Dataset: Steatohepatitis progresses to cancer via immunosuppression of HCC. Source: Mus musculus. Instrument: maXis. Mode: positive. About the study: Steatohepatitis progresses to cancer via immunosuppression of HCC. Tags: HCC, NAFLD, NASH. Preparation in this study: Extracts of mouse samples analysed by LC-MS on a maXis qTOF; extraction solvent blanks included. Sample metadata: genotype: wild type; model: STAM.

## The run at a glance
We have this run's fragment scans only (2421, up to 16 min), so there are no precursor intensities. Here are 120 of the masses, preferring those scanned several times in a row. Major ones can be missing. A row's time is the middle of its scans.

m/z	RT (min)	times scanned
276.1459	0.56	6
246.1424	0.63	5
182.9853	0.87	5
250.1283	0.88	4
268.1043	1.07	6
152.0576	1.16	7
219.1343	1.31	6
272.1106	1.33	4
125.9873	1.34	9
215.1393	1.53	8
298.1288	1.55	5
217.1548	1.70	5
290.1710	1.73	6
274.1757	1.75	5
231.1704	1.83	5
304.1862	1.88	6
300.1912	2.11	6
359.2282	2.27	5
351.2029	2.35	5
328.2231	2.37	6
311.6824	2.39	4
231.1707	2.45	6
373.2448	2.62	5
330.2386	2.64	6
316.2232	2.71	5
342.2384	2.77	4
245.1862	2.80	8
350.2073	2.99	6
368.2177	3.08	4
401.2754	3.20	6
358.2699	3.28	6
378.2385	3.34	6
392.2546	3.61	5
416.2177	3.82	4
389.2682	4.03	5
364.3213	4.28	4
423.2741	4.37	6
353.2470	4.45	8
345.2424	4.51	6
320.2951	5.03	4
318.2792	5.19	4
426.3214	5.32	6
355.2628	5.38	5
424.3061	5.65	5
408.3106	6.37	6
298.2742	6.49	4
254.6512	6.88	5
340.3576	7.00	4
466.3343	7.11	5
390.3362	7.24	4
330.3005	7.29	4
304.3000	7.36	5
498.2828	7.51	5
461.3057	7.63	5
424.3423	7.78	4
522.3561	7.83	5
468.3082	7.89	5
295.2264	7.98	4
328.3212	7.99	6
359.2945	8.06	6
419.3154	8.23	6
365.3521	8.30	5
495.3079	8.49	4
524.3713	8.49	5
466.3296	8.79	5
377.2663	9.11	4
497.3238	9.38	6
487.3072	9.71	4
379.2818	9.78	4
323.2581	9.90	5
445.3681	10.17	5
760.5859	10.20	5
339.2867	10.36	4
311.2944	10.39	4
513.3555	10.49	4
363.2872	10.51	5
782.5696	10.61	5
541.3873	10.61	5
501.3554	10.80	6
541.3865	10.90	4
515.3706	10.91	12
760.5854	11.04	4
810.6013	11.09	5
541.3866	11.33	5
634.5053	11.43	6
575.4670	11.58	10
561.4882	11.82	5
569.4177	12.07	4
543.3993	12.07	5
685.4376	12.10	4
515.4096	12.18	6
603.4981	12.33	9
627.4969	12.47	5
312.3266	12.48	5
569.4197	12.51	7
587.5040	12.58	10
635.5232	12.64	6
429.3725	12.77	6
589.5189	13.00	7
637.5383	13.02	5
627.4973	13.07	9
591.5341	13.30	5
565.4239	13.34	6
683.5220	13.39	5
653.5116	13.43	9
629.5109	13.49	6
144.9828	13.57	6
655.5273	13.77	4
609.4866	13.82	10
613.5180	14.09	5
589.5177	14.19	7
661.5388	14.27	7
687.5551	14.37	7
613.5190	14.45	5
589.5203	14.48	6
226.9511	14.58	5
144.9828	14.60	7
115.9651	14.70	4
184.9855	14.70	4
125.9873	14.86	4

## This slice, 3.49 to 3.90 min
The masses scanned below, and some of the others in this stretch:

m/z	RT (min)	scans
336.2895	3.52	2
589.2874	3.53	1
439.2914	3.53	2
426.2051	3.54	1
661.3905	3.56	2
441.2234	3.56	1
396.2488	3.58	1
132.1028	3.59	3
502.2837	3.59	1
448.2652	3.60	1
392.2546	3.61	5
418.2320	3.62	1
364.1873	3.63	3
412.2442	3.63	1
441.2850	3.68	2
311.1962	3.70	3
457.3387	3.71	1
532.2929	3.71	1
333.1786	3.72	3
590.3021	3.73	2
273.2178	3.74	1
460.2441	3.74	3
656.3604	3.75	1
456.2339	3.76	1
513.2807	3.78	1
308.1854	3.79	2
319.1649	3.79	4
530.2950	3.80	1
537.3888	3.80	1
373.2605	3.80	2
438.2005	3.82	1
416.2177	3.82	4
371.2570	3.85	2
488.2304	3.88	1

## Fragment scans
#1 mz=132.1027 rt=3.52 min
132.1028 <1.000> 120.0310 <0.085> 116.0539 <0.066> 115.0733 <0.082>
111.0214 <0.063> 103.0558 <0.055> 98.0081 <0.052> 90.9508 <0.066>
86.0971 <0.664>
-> [M+H]+ of C6H13NO2; a weak lead is Leucine, CC(C)CC(N)C(=O)O or something close to it. Confidence 0.67. Class: Carboxylic acids and derivatives. A better scan would help confirm this.
Peak formulas, by exact mass:
- 132.1028 = C6H14NO2+ precursor
- 86.0971 = C5H12N+ (loss of CH2O2)

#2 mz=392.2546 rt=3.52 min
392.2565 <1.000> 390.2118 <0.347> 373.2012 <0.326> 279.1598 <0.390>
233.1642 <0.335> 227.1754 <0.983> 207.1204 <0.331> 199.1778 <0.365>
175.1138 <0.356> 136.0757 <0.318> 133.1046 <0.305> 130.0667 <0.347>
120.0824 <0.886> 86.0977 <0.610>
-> Ion formula probably C21H34N3O4+.

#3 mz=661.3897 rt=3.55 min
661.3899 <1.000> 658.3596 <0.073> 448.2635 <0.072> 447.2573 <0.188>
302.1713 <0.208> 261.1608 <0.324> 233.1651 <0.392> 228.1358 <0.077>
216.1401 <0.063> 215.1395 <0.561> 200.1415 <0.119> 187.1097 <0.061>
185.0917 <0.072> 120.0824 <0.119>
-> Likely formula C33H52N6O8 ([M+H]+, ion C33H53N6O8+). Confidence 0.93. Class: Polypeptides.
Peak formulas, by exact mass:
- 661.3899 = C33H53N6O8+ precursor
- 447.2573 = C18H35N6O7+
- 302.1713 = C13H24N3O5+
- 261.1608 = C15H21N2O2+
- 233.1651 = C14H21N2O+
- 228.1358 = C10H18N3O3+
- 215.1395 = C10H19N2O3+
Possible structures for C33H52N6O8 [M+H]+ (probability):
- CC(C)CC(NC(=O)C(N)Cc1ccccc1)C(=O)NC(C(=O)NC(CO)C(=O)N1CCCC1C(=O)NC(C(=O)O)C(C)C)C(C)C (in silico): 0.09
- CCC(C)C(NC(=O)C(N)Cc1ccccc1)C(=O)NC(C(=O)NC(CO)C(=O)N1CCCC1C(=O)NC(C(=O)O)C(C)C)C(C)C (in silico): 0.05
- something else: 0.86

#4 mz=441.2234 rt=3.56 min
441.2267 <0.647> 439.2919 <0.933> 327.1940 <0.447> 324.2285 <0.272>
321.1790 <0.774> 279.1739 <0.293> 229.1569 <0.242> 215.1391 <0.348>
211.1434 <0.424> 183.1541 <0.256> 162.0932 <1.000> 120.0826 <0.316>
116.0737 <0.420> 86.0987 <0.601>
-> No formula scored well. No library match.

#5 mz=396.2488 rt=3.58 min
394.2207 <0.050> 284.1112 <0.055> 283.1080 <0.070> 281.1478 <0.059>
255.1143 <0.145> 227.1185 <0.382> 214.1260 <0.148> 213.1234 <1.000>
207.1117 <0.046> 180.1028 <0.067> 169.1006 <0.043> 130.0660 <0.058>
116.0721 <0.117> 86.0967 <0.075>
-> Likely formula C20H33N3O5 ([M+H]+, ion C20H34N3O5+). Confidence 0.90. Class: Polypeptides.
Peak formulas, by exact mass:
- 213.1234 = C10H17N2O3+ (loss of C10H17NO2)
- 180.1028 = C10H14NO2+
- 130.0660 = C9H8N+
- 86.0967 = C5H12N+
Possible structures for C20H33N3O5 [M+H]+ (probability):
- CCCC(=O)NC(C(=O)N1CCCC1C(=O)N1CCCC1C(=O)O)C(C)CC (in silico): 0.16
- something else: 0.84

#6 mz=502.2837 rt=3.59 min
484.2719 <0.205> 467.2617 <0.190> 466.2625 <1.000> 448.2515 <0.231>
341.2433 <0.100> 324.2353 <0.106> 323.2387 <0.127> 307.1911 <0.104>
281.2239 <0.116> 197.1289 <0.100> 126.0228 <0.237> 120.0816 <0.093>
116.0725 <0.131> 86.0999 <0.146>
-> Composition C25H44NO7S+; not identified further. A better scan would help confirm this. Confidence 0.93.
Peak formulas, by exact mass:
- 484.2719 = C25H42NO6S+ (loss of H2O)
- 466.2625 = C25H40NO5S+ (loss of 2 H2O)
- 448.2515 = C25H38NO4S+ (loss of 3 H2O)
- 324.2353 = C19H34NOS+ (loss of C6H10O6)
- 323.2387 = C23H31O+
- 307.1911 = C18H27O4+ (loss of C7H17NO3S)
- 126.0228 = C2H8NO3S+
- 120.0816 = C8H10N+
Possible structures for C25H43NO7S [M+H]+ (probability):
- CC(CC(=O)NCCS(=O)(=O)O)C1CCC2C3C(O)CC4CC(O)CCC4(C)C3CC(O)C12C: 0.11
- CC12CCC(O)CC1CC(O)C1C2CC(O)C2(C)C(CCCC(=O)NCCS(=O)(=O)O)CCC12: 0.04
- something else: 0.85

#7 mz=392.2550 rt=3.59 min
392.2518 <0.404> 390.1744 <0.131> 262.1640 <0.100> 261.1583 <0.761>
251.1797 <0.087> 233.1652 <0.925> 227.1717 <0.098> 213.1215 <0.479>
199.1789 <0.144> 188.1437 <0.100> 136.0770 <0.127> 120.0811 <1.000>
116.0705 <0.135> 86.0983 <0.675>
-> Composition C21H34N3O4+; not identified further. A better scan would help confirm this.

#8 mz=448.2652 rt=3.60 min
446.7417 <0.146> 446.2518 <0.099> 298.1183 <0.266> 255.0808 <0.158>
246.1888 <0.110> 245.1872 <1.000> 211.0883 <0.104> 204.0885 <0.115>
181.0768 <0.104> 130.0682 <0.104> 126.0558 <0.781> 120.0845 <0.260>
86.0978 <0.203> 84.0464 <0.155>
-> Losses from the precursor: C8H13NO5 to 245.1872. Small ions: 126.0558 C6H8NO2+. No formula scored well. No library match.

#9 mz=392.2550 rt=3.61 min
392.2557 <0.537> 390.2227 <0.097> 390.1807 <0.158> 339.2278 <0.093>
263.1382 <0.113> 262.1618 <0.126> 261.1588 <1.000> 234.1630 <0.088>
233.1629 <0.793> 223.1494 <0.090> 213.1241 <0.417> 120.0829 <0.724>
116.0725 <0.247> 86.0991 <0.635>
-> Composition C21H34N3O4+; not identified further. A better scan would help confirm this.

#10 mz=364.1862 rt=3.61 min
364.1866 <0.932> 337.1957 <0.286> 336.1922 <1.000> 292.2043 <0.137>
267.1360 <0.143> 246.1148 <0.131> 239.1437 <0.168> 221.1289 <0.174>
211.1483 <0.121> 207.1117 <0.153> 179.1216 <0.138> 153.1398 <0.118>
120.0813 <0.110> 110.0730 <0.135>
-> Composition C18H26N3O5+; not identified further. A better scan would help confirm this. Confidence 0.90.
Peak formulas, by exact mass:
- 364.1866 = C18H26N3O5+ precursor
- 336.1922 = C17H26N3O4+ (loss of CO)
- 292.2043 = C16H26N3O2+ (loss of C2O3)
- 267.1360 = C13H19N2O4+ (loss of C5H7NO)
- 246.1148 = C17H14N2+•
- 239.1437 = C17H19O+ (loss of CH7N3O4)
- 221.1289 = C12H17N2O2+ (loss of C6H9NO3)
- 211.1483 = C16H19+ (loss of C2H7N3O5)
- 153.1398 = C9H17N2+
- 120.0813 = C8H10N+

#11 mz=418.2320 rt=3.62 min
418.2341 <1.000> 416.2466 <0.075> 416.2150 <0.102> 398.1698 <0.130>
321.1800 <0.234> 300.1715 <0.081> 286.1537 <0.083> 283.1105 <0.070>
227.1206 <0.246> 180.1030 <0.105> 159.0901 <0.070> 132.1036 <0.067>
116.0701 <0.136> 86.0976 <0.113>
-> Comes out with scan 5, and together they fit one molecule, C20H33N3O5, as [M+H]+ there and [M+Na]+ here. The ion is then C20H33N3NaO5+.
Peak formulas, by exact mass:
- 418.2341 = C20H33N3NaO5+ precursor
- 321.1800 = C15H26N2NaO4+ (loss of C5H7NO)
- 300.1715 = C17H22N3O2+
- 286.1537 = C14H21N3NaO2+ (loss of C6H12O3)
- 180.1030 = C10H14NO2+
- 159.0901 = C8H12N2Na+
- 116.0701 = C5H10NO2+
- 86.0976 = C5H12N+

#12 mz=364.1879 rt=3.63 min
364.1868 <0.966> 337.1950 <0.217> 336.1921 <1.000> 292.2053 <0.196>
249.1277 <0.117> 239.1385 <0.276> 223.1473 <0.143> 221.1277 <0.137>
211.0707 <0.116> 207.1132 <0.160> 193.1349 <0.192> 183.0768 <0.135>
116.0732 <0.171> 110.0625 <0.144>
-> Composition C18H26N3O5+; not identified further. A better scan would help confirm this. Confidence 0.90.
Peak formulas, by exact mass:
- 336.1921 = C17H26N3O4+ (loss of CO)
- 249.1277 = C16H15N3+•
- 239.1385 = C12H19N2O3+ (loss of C6H7NO2)
- 207.1132 = C11H15N2O2+ (loss of C7H11NO3)
- 193.1349 = C11H17N2O+ (loss of C7H9NO4)
- 183.0768 = C8H11N2O3+ (loss of C10H15NO2)

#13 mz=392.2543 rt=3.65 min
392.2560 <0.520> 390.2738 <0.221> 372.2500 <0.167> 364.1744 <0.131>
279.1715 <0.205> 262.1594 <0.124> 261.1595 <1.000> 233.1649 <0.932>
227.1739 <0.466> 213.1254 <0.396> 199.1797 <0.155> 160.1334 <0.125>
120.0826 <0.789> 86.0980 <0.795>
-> Likely formula C21H33N3O4 ([M+H]+, ion C21H34N3O4+).

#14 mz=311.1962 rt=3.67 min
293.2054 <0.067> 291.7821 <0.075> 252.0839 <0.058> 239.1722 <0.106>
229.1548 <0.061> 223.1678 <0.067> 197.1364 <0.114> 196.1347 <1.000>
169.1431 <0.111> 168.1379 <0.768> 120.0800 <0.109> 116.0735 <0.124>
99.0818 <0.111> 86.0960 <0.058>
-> Likely formula C16H26N2O4 ([M+H]+, ion C16H27N2O4+). Confidence 0.91. Class: Carboxylic acids and derivatives.
Peak formulas, by exact mass:
- 229.1548 = C11H21N2O3+ (loss of C5H6O)
- 196.1347 = C11H18NO2+ (loss of C5H9NO2)
- 168.1379 = C10H18NO+ (loss of C6H9NO3)
- 99.0818 = C6H11O+
- 86.0960 = C5H12N+

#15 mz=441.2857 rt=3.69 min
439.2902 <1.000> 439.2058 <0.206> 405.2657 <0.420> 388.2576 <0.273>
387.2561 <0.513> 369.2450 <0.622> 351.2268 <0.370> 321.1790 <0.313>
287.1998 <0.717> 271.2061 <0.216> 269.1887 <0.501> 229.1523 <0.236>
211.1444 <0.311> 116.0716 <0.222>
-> Losses from the precursor: 2 H2O to 405.2657, 3 H2O to 387.2561. Small ions: 116.0716 C5H10NO2+. No formula scored well. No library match.

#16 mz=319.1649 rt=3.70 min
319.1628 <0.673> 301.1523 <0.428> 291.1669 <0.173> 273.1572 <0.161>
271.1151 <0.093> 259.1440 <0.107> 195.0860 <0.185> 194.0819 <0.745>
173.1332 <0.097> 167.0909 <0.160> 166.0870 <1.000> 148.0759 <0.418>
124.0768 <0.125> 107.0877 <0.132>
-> Losses from the precursor: C2H4O2 to 259.1440. Small ions: 173.1332 C13H17+, 124.0768 C7H10NO+. No formula scored well. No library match.

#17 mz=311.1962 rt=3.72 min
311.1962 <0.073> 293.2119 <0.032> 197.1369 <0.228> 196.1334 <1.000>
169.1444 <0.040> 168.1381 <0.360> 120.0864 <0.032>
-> Likely formula C16H26N2O4 ([M+H]+, ion C16H27N2O4+). A better scan would help confirm this. Confidence 0.73.
Peak formulas, by exact mass:
- 311.1962 = C16H27N2O4+ precursor
- 196.1334 = C11H18NO2+ (loss of C5H9NO2)
- 168.1381 = C10H18NO+ (loss of C6H9NO3)

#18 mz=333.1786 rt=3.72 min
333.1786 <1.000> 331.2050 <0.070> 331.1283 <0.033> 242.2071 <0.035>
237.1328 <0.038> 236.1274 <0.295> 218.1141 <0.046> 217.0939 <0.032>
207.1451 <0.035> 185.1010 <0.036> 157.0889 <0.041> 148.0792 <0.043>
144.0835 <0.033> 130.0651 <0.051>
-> Elutes with scan 14, and together they fit one molecule, C16H26N2O4, as [M+H]+ there and [M+Na]+ here. That would make the ion C16H26N2NaO4+.

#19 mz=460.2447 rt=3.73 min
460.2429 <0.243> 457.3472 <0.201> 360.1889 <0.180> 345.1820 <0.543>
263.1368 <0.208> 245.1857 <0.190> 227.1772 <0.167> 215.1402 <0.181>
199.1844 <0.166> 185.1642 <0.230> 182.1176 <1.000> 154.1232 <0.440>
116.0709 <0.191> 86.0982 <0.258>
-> Ion formula probably C24H34N3O6+. Confidence 0.58.
Peak formulas, by exact mass:
- 460.2429 = C24H34N3O6+ precursor
- 345.1820 = C19H25N2O4+ (loss of C5H9NO2)
- 245.1857 = C12H25N2O3+
- 227.1772 = C12H23N2O2+
- 215.1402 = C10H19N2O3+
- 182.1176 = C10H16NO2+
- 154.1232 = C9H16NO+
- 116.0709 = C5H10NO2+

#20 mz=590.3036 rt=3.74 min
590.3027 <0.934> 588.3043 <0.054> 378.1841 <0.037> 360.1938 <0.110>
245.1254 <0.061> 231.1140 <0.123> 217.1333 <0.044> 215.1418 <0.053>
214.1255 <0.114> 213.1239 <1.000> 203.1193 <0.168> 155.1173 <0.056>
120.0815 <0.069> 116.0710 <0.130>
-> Likely formula C29H43N5O6S ([M+H]+, ion C29H44N5O6S+). Confidence 0.95. Class: Polypeptides.
Peak formulas, by exact mass:
- 590.3027 = C29H44N5O6S+ precursor
- 245.1254 = C9H17N4O4+
- 231.1140 = C13H15N2O2+
- 217.1333 = C13H17N2O+
- 213.1239 = C10H17N2O3+
- 203.1193 = C12H15N2O+
- 120.0815 = C8H10N+
- 116.0710 = C5H10NO2+
Possible structures for C29H43N5O6S [M+H]+ (probability):
- CSCCC(NC(=O)C(N)C(C)C)C(=O)NC(Cc1ccccc1)C(=O)N1CCCC1C(=O)N1CCCC1C(=O)O (in silico): 0.20
- something else: 0.80

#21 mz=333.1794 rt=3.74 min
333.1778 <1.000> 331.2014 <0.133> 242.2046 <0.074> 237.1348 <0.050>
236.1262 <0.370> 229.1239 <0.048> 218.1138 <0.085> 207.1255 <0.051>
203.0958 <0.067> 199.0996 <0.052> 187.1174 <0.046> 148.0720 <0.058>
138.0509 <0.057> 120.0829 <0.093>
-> Comes out with scan 14, and together they fit one molecule, C16H26N2O4, as [M+H]+ there and [M+Na]+ here. So this ion is probably C16H26N2NaO4+.

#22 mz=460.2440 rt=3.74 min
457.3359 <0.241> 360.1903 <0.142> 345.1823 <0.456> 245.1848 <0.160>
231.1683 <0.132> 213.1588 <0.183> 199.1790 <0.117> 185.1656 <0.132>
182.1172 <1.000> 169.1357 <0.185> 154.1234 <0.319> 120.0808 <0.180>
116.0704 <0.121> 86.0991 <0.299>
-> Ion formula probably C24H34N3O6+. Confidence 0.60.
Peak formulas, by exact mass:
- 345.1823 = C19H25N2O4+ (loss of C5H9NO2)
- 185.1656 = C10H21N2O+
- 182.1172 = C10H16NO2+
- 154.1234 = C9H16NO+
- 120.0808 = C8H10N+
- 116.0704 = C5H10NO2+

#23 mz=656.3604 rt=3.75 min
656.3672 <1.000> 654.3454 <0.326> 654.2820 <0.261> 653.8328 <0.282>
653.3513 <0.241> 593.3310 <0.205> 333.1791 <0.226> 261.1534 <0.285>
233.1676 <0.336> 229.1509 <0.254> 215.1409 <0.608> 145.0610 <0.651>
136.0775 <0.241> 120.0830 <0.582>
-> Small ions: 145.0610 C5H9N2O3+. No formula scored well. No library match.

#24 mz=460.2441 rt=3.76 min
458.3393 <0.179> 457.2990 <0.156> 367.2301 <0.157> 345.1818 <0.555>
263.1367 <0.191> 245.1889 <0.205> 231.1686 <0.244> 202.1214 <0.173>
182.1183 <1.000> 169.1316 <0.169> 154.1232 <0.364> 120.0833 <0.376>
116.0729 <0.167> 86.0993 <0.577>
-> Ion formula probably C24H34N3O6+. Confidence 0.87.
Peak formulas, by exact mass:
- 345.1818 = C19H25N2O4+ (loss of C5H9NO2)
- 245.1889 = C15H23N3+•
- 182.1183 = C10H16NO2+
- 154.1232 = C9H16NO+

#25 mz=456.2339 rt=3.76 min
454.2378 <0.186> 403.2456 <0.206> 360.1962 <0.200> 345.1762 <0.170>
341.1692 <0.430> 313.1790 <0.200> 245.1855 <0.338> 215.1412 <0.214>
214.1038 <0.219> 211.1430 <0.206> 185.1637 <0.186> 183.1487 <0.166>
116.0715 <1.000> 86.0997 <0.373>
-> Small ions: 116.0715 C5H10NO2+. No formula scored well. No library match.

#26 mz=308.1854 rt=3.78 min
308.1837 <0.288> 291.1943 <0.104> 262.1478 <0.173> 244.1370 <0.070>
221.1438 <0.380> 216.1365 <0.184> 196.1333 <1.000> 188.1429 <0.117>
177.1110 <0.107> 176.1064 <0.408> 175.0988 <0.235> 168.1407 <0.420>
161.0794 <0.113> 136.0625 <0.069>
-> Ion formula probably C17H26NO4+.

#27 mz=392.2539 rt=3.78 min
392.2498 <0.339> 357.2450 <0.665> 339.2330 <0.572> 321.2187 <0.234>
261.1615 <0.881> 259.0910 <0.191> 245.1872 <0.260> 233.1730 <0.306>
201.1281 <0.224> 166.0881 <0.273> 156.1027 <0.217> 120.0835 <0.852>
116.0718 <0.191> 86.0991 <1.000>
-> Ion formula probably C21H34N3O4+.

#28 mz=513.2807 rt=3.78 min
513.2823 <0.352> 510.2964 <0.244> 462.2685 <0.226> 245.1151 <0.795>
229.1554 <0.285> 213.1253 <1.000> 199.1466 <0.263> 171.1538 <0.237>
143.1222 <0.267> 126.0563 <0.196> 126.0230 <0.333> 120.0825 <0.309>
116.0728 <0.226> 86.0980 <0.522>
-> Small ions: 126.0563 C6H8NO2+. No formula scored well. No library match.

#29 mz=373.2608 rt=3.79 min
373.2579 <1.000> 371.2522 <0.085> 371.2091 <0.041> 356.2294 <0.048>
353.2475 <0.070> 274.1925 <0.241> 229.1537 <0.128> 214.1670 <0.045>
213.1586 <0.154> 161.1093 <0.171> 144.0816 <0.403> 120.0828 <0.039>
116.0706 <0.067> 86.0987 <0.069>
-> Small ions: 144.0816 C10H10N+, 116.0706 C5H10NO2+. No formula scored well. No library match.

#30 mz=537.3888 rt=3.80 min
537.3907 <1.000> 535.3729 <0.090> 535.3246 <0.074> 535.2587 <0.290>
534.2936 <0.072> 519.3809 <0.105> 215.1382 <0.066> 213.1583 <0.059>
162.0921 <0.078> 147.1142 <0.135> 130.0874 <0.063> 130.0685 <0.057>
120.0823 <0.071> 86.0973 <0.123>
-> Composition C30H53N2O6+; not identified further. A better scan would help confirm this.

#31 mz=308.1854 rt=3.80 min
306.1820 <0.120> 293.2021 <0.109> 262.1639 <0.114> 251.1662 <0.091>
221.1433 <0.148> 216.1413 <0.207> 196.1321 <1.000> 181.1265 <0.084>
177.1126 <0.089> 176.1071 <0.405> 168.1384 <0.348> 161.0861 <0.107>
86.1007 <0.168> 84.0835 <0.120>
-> Ion formula probably C17H26NO4+.

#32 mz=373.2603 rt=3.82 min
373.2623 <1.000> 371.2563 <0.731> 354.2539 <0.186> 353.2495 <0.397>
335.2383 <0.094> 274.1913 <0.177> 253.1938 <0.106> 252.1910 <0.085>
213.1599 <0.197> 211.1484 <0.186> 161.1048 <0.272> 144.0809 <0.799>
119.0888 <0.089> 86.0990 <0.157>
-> Composition C21H33N4O2+; not identified further. A better scan would help confirm this.

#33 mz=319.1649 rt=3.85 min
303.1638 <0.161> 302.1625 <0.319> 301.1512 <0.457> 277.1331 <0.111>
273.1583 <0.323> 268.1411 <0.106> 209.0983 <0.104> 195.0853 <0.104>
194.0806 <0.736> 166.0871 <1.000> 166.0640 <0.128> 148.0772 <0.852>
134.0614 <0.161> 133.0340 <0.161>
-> Ion formula probably C17H23N2O4+. Confidence 0.84.
Peak formulas, by exact mass:
- 302.1625 = C17H22N2O3+•
- 277.1331 = C15H19NO4+•
- 166.0871 = C9H12NO2+ (loss of C8H11NO2)
- 148.0772 = C9H10NO+ (loss of C8H13NO3)
- 134.0614 = C8H8NO+ (loss of C9H15NO3)
Possible structures for C17H22N2O4 [M+H]+ (probability):
- CCc1c(Cc2[nH]c(C(=O)O)c(C)c2CC)[nH]c(C(=O)O)c1C: 0.14
- something else: 0.86

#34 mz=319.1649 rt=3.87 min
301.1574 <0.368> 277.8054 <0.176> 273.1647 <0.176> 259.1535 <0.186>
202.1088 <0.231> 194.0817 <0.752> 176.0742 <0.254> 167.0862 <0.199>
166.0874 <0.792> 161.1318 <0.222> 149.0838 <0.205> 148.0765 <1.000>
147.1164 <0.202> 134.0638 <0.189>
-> Candidate ion formulas, none certain: C17H23N2O4+, score 0.89. The first would be C17H22N2O4 as [M+H]+. If C17H23N2O4+: assigned ions: 202.1088 C9H16NO4+, 194.0817 C10H12NO3+, 167.0862 C13H11+, 166.0874 C9H12NO2+, 148.0765 C9H10NO+, 147.1164 C11H15+. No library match.

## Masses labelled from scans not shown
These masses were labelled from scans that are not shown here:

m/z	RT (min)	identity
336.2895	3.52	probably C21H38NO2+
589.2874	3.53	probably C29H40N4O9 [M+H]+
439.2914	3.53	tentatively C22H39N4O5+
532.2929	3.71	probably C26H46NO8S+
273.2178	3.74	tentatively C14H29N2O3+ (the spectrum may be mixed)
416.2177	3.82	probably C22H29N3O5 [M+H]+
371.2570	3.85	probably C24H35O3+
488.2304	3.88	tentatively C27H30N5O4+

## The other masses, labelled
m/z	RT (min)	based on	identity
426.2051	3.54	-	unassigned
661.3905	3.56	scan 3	probably C33H52N6O8 [M+H]+
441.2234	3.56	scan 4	unassigned
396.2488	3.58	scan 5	probably C20H33N3O5 [M+H]+
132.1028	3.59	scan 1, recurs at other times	tentatively Leucine or an isomer, C6H13NO2 [M+H]+ (perhaps background, or a peak's tail)
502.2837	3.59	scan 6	probably C25H44NO7S+
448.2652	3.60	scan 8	unassigned
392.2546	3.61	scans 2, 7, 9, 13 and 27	probably C21H33N3O4 [M+H]+
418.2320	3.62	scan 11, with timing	probably [M+Na]+ of the molecule that gives 396.2488 (C20H33N3O5)
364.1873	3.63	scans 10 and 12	probably C18H26N3O5+
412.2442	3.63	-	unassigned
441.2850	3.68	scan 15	unassigned
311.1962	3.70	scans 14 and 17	probably C16H26N2O4 [M+H]+
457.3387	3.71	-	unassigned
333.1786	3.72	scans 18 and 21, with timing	probably [M+Na]+ of the molecule that gives 311.1962 (C16H26N2O4)
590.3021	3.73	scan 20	probably C29H43N5O6S [M+H]+
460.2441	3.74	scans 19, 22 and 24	tentatively C24H34N3O6+
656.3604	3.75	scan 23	unassigned
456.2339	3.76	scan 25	unassigned
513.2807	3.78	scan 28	unassigned
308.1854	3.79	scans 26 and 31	tentatively C17H26NO4+
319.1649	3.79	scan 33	tentatively C17H23N2O4+
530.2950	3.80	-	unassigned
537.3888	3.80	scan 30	probably C30H53N2O6+
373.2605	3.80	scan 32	probably C21H33N4O2+
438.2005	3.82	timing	probably [M+Na]+ of the molecule that gives 416.2177 (C22H29N3O5)

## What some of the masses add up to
- At 3.58 min, 2 masses probably come from one molecule, C20H33N3O5: 396.2488 [M+H]+ and 418.2320 [M+Na]+.
- At 3.70 min, 2 masses probably come from one molecule, C16H26N2O4: 311.1962 [M+H]+ and 333.1786 [M+Na]+.
- At 3.82 min, 2 masses probably come from one molecule, C22H29N3O5: 416.2177 [M+H]+ and 438.2005 [M+Na]+.